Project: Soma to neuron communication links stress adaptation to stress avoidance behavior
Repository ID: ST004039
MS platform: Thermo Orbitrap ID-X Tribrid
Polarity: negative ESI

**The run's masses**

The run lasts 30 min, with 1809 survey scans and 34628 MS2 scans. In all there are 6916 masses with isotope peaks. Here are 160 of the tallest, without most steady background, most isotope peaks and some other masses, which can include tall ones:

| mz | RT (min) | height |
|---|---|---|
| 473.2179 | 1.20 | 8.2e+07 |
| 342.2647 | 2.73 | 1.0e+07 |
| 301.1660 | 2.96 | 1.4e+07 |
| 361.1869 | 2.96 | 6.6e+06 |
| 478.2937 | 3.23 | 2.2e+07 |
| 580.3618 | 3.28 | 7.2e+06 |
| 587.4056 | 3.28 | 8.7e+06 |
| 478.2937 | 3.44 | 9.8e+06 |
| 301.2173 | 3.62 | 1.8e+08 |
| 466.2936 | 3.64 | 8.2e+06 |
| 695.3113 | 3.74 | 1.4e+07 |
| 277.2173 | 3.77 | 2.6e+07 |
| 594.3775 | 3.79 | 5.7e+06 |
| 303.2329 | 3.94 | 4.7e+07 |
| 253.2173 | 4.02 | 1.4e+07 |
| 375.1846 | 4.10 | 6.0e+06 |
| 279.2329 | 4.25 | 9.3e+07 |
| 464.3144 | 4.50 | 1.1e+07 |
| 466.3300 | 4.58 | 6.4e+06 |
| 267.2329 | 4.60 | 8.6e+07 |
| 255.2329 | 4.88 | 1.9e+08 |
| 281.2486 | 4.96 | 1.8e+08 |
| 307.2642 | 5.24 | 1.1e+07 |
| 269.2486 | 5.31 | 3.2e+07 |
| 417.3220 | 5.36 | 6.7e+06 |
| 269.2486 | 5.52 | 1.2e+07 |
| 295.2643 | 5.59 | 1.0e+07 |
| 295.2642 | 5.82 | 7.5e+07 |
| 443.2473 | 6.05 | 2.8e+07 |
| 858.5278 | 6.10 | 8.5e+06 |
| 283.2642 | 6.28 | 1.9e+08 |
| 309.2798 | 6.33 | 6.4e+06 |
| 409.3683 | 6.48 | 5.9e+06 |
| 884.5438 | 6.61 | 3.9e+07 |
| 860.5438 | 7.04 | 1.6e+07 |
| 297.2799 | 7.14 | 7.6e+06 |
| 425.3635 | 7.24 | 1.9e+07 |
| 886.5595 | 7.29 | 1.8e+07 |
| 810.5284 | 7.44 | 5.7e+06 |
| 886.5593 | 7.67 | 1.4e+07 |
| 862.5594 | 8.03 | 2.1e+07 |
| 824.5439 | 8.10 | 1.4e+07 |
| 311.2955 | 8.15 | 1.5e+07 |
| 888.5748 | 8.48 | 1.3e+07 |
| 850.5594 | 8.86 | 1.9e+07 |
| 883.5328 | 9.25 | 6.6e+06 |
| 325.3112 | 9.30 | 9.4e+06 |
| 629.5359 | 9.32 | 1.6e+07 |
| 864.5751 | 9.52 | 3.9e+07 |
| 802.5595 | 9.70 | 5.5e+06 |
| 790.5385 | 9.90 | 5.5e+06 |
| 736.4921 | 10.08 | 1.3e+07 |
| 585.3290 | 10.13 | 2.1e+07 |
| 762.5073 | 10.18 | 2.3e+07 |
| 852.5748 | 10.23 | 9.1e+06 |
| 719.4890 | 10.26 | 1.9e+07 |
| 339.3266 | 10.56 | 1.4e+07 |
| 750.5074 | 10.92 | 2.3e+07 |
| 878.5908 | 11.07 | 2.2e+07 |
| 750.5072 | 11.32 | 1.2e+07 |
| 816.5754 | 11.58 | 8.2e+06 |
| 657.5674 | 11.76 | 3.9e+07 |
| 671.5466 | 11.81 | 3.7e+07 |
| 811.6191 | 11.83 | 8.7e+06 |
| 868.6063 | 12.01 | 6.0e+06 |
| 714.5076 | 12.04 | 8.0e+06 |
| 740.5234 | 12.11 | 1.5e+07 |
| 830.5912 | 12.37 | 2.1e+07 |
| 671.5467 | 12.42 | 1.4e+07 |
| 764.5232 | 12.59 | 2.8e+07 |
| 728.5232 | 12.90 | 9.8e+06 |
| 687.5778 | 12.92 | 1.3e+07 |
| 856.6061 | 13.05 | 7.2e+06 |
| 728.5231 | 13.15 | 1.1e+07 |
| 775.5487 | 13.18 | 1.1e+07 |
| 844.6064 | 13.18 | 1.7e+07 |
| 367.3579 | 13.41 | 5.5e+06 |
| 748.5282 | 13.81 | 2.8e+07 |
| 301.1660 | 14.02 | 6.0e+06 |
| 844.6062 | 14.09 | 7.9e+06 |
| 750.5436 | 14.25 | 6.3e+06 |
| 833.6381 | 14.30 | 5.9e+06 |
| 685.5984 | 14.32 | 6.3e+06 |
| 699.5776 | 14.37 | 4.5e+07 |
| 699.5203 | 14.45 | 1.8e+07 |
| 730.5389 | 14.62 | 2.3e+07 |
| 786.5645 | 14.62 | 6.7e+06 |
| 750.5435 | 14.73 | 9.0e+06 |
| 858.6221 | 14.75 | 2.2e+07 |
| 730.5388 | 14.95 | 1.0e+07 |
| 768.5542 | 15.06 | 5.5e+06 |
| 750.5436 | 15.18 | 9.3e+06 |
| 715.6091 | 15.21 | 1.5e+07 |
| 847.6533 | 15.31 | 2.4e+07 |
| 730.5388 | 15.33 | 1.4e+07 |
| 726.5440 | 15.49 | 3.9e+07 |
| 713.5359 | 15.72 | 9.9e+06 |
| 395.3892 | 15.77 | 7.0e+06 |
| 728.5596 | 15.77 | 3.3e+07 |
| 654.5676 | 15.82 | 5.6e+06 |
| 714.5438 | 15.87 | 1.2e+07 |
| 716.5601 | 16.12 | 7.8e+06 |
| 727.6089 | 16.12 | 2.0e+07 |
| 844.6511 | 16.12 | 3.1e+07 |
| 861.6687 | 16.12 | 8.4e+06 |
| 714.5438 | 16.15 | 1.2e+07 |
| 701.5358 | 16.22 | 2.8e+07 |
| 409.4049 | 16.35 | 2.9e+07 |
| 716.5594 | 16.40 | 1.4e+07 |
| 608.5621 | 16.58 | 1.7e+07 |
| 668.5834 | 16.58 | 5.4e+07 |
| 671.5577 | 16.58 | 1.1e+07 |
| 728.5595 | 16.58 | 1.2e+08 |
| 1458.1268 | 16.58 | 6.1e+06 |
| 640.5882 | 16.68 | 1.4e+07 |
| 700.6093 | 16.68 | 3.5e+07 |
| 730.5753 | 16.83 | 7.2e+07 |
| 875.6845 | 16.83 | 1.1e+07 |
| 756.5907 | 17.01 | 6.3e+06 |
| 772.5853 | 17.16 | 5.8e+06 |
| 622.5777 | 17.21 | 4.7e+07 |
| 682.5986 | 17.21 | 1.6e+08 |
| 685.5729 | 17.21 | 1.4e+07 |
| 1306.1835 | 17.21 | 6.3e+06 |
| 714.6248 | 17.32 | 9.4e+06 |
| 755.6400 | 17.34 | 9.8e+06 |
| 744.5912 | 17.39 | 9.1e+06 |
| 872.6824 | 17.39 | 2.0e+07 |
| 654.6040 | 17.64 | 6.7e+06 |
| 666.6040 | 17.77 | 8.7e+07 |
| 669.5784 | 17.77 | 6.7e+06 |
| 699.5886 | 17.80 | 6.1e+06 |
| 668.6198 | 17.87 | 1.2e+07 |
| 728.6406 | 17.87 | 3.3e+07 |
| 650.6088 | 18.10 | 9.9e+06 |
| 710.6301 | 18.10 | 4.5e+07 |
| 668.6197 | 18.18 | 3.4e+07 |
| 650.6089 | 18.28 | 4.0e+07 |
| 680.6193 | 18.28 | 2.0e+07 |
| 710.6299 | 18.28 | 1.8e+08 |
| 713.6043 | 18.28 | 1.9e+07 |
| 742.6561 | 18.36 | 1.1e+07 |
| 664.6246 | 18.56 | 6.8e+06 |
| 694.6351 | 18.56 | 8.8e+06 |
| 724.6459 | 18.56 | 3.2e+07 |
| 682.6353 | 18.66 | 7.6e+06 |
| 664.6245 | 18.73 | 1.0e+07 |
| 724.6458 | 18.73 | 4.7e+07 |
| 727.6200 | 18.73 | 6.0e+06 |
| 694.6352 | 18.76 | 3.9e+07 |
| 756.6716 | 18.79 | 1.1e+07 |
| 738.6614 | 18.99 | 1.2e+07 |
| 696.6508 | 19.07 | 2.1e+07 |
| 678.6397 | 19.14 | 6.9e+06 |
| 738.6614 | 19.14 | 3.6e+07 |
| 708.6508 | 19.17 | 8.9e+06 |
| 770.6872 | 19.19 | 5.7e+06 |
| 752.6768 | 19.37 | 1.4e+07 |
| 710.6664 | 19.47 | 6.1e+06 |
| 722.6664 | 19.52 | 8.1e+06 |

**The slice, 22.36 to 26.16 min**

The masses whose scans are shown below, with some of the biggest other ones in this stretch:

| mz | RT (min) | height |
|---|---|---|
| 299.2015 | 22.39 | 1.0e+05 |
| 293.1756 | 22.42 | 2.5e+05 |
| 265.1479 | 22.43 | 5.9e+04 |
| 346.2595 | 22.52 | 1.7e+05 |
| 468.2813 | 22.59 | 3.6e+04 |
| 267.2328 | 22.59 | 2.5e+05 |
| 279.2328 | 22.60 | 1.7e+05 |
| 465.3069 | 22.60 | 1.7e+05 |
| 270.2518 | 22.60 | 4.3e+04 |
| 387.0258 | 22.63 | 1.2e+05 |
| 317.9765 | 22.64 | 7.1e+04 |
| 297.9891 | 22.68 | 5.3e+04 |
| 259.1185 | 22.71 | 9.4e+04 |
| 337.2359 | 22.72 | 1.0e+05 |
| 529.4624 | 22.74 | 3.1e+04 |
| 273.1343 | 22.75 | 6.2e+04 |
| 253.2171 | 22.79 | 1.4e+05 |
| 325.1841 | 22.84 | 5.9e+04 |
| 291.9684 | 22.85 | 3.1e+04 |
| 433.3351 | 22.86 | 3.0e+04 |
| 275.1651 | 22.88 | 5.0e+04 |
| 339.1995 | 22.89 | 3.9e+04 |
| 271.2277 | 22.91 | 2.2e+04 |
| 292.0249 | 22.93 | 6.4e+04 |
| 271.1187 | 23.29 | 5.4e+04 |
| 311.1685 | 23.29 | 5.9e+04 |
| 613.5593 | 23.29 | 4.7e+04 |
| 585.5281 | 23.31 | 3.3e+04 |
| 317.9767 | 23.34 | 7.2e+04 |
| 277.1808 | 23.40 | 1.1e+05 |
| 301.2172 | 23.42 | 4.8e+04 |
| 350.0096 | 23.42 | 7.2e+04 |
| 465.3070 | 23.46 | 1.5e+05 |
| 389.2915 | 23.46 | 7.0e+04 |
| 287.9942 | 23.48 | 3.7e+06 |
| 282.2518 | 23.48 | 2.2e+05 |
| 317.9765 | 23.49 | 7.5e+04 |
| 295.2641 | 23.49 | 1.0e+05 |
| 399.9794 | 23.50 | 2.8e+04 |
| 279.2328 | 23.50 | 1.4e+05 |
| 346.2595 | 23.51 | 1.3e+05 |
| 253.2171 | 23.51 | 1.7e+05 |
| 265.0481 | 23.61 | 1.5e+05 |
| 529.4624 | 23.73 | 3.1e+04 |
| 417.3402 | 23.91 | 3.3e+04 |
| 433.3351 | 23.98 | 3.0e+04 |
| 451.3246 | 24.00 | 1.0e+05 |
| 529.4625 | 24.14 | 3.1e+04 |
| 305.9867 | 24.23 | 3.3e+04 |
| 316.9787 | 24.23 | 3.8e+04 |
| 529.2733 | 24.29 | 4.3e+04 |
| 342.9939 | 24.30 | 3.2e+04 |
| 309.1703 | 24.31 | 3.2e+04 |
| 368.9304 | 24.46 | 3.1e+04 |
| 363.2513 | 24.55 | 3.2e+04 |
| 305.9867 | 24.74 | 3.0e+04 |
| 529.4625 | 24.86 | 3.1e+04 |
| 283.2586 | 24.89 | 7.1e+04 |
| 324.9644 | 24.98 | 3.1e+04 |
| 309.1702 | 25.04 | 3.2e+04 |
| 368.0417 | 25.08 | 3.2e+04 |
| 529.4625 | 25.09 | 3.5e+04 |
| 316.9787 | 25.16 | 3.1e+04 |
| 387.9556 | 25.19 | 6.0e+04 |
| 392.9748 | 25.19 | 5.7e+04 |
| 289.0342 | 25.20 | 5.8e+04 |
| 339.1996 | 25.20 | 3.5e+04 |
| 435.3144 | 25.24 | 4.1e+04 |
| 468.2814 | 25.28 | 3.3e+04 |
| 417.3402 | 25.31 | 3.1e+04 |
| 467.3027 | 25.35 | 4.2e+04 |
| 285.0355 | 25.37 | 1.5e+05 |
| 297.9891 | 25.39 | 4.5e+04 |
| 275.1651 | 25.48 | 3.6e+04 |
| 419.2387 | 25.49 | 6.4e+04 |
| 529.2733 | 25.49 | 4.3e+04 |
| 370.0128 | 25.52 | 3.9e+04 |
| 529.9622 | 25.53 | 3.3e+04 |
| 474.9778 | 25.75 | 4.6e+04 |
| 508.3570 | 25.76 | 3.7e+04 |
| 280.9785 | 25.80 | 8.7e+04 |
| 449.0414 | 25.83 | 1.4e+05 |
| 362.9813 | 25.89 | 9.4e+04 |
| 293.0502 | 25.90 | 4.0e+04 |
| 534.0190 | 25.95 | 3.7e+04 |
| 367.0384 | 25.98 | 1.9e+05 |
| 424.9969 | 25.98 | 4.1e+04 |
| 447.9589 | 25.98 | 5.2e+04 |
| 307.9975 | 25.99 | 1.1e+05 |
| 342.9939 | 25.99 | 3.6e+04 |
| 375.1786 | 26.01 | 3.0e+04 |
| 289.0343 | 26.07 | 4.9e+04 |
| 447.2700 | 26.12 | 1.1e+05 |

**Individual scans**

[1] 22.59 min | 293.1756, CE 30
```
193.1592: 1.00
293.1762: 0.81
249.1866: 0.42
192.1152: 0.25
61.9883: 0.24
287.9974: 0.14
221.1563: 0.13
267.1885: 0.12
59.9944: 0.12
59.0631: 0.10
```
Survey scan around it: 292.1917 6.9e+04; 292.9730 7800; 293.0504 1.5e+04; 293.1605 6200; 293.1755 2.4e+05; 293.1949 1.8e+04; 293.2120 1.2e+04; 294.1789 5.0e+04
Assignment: The ion is C17H25O4-. This scan alone may not settle the call.
Annotated peaks:
- 192.1152: C12H16O2-•
- 193.1592: C13H21O-
- 249.1866: C16H25O2-
- 293.1762: C17H25O4- precursor

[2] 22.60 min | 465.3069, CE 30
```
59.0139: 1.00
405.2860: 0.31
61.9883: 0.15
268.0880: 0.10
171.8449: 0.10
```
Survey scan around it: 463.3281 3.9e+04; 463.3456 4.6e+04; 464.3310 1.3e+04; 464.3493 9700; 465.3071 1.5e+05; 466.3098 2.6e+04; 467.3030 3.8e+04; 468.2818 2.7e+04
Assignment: Mass differences fit C2H4O2 to 405.2860.

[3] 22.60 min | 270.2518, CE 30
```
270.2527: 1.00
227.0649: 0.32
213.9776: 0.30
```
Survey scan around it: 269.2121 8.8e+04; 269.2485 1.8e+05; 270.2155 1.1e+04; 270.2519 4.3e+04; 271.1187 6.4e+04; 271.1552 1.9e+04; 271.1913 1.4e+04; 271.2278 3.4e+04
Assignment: Ion formula probably C17H33O2-. The selected precursor is its M+1 isotope peak. The spectrum may be mixed.

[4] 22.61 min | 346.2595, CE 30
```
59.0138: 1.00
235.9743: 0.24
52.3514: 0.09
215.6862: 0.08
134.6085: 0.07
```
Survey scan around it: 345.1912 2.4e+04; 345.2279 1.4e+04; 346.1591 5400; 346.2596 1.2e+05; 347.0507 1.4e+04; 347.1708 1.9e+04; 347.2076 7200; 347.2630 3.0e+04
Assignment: Ion formula probably C18H36NO5-.
Annotated peaks:
- 59.0138: C2H3O2-

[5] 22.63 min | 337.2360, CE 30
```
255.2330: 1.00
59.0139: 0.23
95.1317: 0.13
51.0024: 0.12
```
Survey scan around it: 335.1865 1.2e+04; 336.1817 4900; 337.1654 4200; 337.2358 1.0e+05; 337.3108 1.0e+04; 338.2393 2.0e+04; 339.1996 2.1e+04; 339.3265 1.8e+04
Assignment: Ion formula probably C18H34NaO4-. This ion alone may not settle the call.
Annotated peaks:
- 59.0139: C2H3O2-
- 255.2330: C16H31O2-

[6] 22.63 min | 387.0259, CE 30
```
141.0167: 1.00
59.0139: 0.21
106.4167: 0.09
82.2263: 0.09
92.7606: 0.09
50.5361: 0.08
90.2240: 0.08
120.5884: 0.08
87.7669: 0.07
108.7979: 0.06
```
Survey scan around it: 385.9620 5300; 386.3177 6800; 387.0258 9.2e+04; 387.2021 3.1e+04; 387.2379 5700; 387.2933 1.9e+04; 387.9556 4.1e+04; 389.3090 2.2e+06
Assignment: Likely salt cluster ion: C10H15O10Na4-.

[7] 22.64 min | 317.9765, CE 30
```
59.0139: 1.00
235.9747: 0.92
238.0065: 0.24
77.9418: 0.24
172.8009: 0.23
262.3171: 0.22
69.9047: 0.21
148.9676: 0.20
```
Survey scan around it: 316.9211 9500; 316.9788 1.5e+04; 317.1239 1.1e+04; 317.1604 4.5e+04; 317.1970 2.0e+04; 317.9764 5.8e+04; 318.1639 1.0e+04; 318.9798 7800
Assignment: Likely salt cluster ion: C6H11NO8PNaK-. This scan alone may not settle the call.

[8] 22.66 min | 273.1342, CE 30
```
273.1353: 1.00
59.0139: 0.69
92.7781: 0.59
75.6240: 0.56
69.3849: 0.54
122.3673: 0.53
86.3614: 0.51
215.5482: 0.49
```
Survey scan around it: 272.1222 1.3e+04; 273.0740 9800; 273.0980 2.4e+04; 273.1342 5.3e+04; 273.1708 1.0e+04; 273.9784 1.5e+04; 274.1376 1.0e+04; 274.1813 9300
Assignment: Ion formula probably C13H21O6-. This scan alone may not settle the call. Much of the strong signal is not assigned to this ion.

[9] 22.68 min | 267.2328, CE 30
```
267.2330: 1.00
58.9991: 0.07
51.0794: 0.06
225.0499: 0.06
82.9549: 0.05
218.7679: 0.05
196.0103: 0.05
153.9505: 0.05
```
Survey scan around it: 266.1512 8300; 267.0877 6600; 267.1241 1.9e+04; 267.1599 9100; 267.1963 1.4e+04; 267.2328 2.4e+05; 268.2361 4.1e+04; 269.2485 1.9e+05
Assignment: Ion formula probably C17H31O2-.

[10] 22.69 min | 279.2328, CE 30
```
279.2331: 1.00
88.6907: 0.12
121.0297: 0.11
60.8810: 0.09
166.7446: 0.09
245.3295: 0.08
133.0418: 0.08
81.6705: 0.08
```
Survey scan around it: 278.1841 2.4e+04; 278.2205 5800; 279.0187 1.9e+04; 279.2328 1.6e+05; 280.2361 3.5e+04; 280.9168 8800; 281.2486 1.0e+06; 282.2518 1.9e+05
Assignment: The ion is C18H31O2-. This scan alone may not settle the call.

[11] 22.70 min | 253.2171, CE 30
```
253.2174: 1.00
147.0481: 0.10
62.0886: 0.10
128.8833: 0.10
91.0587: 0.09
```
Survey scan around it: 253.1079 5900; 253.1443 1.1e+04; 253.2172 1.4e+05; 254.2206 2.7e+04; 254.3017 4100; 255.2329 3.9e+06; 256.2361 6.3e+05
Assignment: The ion is C16H29O2-. This scan alone may not settle the call.

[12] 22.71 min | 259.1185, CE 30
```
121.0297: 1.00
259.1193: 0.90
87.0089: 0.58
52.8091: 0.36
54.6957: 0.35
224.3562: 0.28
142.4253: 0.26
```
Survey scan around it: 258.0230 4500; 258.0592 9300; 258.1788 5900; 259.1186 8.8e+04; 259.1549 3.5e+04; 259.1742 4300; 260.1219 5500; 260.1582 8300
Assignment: The ion is C12H19O6-.
Annotated peaks:
- 87.0089: C3H3O3-
- 121.0297: C7H5O2-
- 259.1193: C12H19O6- precursor

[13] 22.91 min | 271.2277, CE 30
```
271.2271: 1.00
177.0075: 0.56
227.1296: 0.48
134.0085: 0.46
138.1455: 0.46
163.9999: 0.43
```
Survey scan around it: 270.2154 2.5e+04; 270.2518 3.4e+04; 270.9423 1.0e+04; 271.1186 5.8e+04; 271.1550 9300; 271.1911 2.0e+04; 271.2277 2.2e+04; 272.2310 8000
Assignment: Ion formula probably C16H31O3-. This ion alone may not settle the call. Much of the strong signal is not assigned to this ion. The spectrum may be mixed.

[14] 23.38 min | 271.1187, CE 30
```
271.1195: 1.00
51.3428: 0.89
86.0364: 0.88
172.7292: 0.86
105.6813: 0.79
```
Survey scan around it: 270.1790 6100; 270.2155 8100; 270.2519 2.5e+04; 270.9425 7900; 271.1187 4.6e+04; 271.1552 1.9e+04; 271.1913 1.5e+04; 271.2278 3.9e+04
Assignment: The ion is C13H19O6-. This scan alone may not settle the call. The spectrum may be mixed.

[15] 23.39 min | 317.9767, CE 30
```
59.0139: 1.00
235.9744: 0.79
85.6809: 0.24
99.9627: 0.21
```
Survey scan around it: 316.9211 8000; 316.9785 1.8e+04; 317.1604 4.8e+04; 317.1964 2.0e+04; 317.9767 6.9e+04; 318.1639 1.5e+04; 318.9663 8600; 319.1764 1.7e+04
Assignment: Likely salt cluster ion: C6H11NO8PNaK-. This scan alone may not settle the call.

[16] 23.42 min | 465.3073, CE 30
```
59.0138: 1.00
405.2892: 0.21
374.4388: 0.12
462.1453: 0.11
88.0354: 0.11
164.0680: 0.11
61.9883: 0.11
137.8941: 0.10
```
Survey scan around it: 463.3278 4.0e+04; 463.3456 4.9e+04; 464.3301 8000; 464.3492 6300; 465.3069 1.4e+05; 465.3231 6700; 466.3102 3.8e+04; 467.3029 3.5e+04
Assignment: Tentative formulas, best first: C24H41N4O5- 0.18.

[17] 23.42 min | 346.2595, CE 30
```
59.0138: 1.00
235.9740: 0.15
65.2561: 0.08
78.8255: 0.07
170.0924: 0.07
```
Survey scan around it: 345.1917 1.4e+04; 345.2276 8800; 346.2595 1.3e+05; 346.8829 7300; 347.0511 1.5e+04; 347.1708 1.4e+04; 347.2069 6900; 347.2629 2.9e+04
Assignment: The ion is C18H36NO5-.
Annotated peaks:
- 59.0138: C2H3O2-

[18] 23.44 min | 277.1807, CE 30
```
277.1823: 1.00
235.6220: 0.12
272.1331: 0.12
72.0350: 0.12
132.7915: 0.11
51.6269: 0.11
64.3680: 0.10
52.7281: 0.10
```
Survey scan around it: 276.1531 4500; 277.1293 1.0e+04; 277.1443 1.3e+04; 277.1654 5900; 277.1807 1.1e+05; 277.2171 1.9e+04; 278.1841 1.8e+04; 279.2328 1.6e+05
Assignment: Ion formula probably C17H25O3-. This scan alone may not settle the call.

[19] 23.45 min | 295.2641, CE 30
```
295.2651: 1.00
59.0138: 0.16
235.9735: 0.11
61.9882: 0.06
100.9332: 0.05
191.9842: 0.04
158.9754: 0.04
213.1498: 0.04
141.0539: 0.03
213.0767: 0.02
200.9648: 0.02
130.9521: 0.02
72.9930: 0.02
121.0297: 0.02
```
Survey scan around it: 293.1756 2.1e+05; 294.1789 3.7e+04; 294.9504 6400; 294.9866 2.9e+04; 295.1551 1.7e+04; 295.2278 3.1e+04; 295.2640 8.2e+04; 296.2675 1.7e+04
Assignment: Ion formula probably C19H35O2-. The spectrum may be mixed.

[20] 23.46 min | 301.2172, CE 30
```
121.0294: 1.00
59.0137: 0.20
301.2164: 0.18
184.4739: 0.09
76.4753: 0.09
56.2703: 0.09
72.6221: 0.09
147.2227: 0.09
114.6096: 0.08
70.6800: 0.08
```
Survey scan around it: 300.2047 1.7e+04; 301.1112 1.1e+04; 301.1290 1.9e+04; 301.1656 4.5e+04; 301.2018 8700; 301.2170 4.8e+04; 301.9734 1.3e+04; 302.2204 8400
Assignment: Likely formula C20H30O2 ([M-H]-, ion C20H29O2-). The spectrum may be mixed.
Annotated peaks:
- 59.0137: C2H3O2-
- 121.0294: C7H5O2-
- 301.2164: C20H29O2- precursor

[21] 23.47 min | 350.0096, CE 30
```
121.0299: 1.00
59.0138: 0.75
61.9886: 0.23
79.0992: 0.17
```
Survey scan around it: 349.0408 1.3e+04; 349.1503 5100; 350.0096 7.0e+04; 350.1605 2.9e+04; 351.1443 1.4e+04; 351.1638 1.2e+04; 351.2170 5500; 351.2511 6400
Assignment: The ion is C13H10N3O5P2-. This scan alone may not settle the call.
Annotated peaks:
- 59.0138: C2H3O2-
- 121.0299: C7H5O2-

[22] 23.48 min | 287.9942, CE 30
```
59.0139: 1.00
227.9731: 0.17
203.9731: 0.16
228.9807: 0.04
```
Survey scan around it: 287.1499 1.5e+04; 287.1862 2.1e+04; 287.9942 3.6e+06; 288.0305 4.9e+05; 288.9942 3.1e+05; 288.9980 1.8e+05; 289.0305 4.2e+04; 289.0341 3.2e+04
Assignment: Mass differences fit C2H4O2 to 227.9731. Tentative formulas, best first: C8H8N3O5P2- 0.67. Top candidate: [M-H]- of C8H9N3O5P2. If C8H8N3O5P2-: peaks explained: 227.9731 C6H4N3O3P2-, 203.9731 C4H4N3O3P2-, 59.0139 C2H3O2-.

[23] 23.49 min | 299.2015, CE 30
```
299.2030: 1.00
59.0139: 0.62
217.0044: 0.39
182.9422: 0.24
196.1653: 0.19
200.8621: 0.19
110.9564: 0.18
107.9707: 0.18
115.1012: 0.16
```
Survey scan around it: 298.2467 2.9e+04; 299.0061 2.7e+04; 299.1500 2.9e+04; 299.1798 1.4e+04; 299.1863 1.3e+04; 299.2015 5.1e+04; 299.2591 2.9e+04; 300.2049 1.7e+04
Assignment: Ion formula probably C20H27O2-. The spectrum may be mixed.

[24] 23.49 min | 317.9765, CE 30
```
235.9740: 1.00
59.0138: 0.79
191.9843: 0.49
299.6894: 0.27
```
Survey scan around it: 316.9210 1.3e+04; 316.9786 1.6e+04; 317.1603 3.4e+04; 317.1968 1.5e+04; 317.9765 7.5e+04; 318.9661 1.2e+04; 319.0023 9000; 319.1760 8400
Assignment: Likely salt cluster ion: C6H11NO8PNaK-. This scan alone may not settle the call.

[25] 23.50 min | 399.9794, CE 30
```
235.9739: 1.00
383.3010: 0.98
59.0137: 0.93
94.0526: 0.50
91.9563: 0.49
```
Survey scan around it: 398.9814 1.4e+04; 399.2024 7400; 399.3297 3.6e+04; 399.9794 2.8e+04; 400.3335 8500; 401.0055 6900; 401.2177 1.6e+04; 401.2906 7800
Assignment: Likely salt cluster ion: C8H14NO10PNa2K-. This scan alone may not settle the call. The spectrum may be mixed.

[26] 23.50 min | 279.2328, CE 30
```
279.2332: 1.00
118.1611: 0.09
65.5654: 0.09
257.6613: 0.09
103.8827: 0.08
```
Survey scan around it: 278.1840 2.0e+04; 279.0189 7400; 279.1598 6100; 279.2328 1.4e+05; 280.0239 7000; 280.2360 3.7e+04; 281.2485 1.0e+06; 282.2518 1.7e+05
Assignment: The ion is C18H31O2-. This scan alone may not settle the call.

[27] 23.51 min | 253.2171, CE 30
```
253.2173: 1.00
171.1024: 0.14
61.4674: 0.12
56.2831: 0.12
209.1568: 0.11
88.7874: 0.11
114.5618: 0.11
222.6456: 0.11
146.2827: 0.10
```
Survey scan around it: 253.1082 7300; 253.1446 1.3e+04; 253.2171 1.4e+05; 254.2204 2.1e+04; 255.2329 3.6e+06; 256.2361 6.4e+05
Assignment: The ion is C16H29O2-. This scan alone may not settle the call.

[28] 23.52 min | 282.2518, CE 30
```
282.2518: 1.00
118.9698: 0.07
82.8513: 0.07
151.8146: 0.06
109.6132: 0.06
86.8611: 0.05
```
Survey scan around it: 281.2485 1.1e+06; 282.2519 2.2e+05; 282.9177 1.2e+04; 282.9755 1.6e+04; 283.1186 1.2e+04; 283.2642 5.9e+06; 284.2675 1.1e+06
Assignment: Ion formula probably C18H33O2-. The selected precursor is its M+1 isotope peak.

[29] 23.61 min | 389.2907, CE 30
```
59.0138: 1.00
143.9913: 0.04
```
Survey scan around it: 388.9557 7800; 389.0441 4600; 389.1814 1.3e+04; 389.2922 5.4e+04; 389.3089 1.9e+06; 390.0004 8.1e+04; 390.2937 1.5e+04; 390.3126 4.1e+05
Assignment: The ion is C21H41O6-. The spectrum may be mixed.
Annotated peaks:
- 59.0138: C2H3O2-

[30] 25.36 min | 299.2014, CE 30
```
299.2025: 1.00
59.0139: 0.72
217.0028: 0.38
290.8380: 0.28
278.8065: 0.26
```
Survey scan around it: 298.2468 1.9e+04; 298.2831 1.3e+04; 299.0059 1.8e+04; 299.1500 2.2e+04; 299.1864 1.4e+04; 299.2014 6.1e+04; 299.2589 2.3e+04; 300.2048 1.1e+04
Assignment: Ion formula probably C20H27O2-. The spectrum may be mixed.

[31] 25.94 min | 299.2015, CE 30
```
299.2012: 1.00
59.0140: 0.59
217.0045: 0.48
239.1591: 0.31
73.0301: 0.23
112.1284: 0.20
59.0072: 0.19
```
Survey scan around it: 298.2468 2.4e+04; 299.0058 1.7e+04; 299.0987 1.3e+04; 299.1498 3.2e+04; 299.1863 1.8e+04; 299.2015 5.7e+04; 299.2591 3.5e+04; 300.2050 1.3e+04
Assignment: Ion formula probably C20H27O2-. This scan alone may not settle the call. The spectrum may be mixed.

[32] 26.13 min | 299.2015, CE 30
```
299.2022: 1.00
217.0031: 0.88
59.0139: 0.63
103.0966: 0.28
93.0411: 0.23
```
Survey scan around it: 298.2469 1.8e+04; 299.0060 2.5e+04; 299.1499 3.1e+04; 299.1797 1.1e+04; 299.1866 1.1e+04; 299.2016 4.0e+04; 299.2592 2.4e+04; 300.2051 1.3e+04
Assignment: Ion formula probably C20H27O2-. This scan alone may not settle the call. The spectrum may be mixed.

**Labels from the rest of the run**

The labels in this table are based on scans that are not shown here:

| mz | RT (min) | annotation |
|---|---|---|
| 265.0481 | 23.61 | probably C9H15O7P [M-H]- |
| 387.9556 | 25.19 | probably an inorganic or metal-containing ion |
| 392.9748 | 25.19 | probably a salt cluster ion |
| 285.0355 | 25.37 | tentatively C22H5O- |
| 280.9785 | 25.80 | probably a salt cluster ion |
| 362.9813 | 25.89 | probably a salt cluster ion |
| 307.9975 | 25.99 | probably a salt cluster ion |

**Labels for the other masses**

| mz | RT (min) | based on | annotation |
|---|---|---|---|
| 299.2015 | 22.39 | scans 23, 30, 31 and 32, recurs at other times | tentatively C20H27O2- (the spectrum may be mixed) (perhaps background, or a peak's tail) |
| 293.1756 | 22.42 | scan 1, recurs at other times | probably C17H25O4- (perhaps background, or a peak's tail) |
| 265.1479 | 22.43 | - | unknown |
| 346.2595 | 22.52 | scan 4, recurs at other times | tentatively C18H36NO5- (perhaps background, or a peak's tail) |
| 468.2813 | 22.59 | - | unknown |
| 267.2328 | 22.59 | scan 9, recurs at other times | tentatively C17H31O2- (perhaps background, or a peak's tail) |
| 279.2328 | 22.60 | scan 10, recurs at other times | probably C18H31O2- (perhaps background, or a peak's tail) |
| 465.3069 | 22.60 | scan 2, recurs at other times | unknown (perhaps background, or a peak's tail) |
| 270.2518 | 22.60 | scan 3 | perhaps an isotope peak of C17H33O2- |
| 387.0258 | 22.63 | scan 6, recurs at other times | probably a salt cluster ion (perhaps background, or a peak's tail) |
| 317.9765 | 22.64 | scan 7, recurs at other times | probably a salt cluster ion (perhaps background, or a peak's tail) |
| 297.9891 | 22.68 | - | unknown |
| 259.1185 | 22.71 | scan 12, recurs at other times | C12H19O6- (perhaps background, or a peak's tail) |
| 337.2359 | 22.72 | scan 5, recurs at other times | tentatively C18H34NaO4- (perhaps background, or a peak's tail) |
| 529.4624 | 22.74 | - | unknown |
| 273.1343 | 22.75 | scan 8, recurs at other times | tentatively C13H21O6- (the spectrum may be mixed) (perhaps background, or a peak's tail) |
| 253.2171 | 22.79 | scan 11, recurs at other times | probably C16H29O2- (perhaps background, or a peak's tail) |
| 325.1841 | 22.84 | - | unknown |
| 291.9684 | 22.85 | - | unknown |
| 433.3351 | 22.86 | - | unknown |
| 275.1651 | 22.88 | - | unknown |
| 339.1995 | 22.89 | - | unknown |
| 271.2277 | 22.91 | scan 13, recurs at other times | tentatively C16H31O3- (the spectrum may be mixed) (perhaps background, or a peak's tail) |
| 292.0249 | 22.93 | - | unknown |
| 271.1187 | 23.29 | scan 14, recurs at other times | probably C13H19O6- (the spectrum may be mixed) (perhaps background, or a peak's tail) |
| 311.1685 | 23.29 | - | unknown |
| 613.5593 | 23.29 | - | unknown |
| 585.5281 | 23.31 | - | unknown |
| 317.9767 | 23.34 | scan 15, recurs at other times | probably a salt cluster ion (perhaps background, or a peak's tail) |
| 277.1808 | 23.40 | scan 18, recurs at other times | tentatively C17H25O3- (perhaps background, or a peak's tail) |
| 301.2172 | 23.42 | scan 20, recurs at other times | probably C20H30O2 [M-H]- (the spectrum may be mixed) (perhaps background, or a peak's tail) |
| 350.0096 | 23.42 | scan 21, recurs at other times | probably C13H10N3O5P2- (perhaps background, or a peak's tail) |
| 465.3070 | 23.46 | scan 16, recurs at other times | unknown (perhaps background, or a peak's tail) |
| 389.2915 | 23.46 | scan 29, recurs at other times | C21H41O6- (the spectrum may be mixed) (perhaps background, or a peak's tail) |
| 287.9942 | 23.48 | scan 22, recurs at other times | unknown (perhaps background, or a peak's tail) |
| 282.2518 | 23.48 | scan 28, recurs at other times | perhaps an isotope peak of C18H33O2- (perhaps background, or a peak's tail) |
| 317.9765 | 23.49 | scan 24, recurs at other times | probably a salt cluster ion (perhaps background, or a peak's tail) |
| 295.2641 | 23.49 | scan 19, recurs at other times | tentatively C19H35O2- (the spectrum may be mixed) (perhaps background, or a peak's tail) |
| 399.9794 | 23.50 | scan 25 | probably a salt cluster ion |
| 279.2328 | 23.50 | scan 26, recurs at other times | probably C18H31O2- (perhaps background, or a peak's tail) |
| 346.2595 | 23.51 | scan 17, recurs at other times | C18H36NO5- (perhaps background, or a peak's tail) |
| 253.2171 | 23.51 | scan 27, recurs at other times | probably C16H29O2- (perhaps background, or a peak's tail) |
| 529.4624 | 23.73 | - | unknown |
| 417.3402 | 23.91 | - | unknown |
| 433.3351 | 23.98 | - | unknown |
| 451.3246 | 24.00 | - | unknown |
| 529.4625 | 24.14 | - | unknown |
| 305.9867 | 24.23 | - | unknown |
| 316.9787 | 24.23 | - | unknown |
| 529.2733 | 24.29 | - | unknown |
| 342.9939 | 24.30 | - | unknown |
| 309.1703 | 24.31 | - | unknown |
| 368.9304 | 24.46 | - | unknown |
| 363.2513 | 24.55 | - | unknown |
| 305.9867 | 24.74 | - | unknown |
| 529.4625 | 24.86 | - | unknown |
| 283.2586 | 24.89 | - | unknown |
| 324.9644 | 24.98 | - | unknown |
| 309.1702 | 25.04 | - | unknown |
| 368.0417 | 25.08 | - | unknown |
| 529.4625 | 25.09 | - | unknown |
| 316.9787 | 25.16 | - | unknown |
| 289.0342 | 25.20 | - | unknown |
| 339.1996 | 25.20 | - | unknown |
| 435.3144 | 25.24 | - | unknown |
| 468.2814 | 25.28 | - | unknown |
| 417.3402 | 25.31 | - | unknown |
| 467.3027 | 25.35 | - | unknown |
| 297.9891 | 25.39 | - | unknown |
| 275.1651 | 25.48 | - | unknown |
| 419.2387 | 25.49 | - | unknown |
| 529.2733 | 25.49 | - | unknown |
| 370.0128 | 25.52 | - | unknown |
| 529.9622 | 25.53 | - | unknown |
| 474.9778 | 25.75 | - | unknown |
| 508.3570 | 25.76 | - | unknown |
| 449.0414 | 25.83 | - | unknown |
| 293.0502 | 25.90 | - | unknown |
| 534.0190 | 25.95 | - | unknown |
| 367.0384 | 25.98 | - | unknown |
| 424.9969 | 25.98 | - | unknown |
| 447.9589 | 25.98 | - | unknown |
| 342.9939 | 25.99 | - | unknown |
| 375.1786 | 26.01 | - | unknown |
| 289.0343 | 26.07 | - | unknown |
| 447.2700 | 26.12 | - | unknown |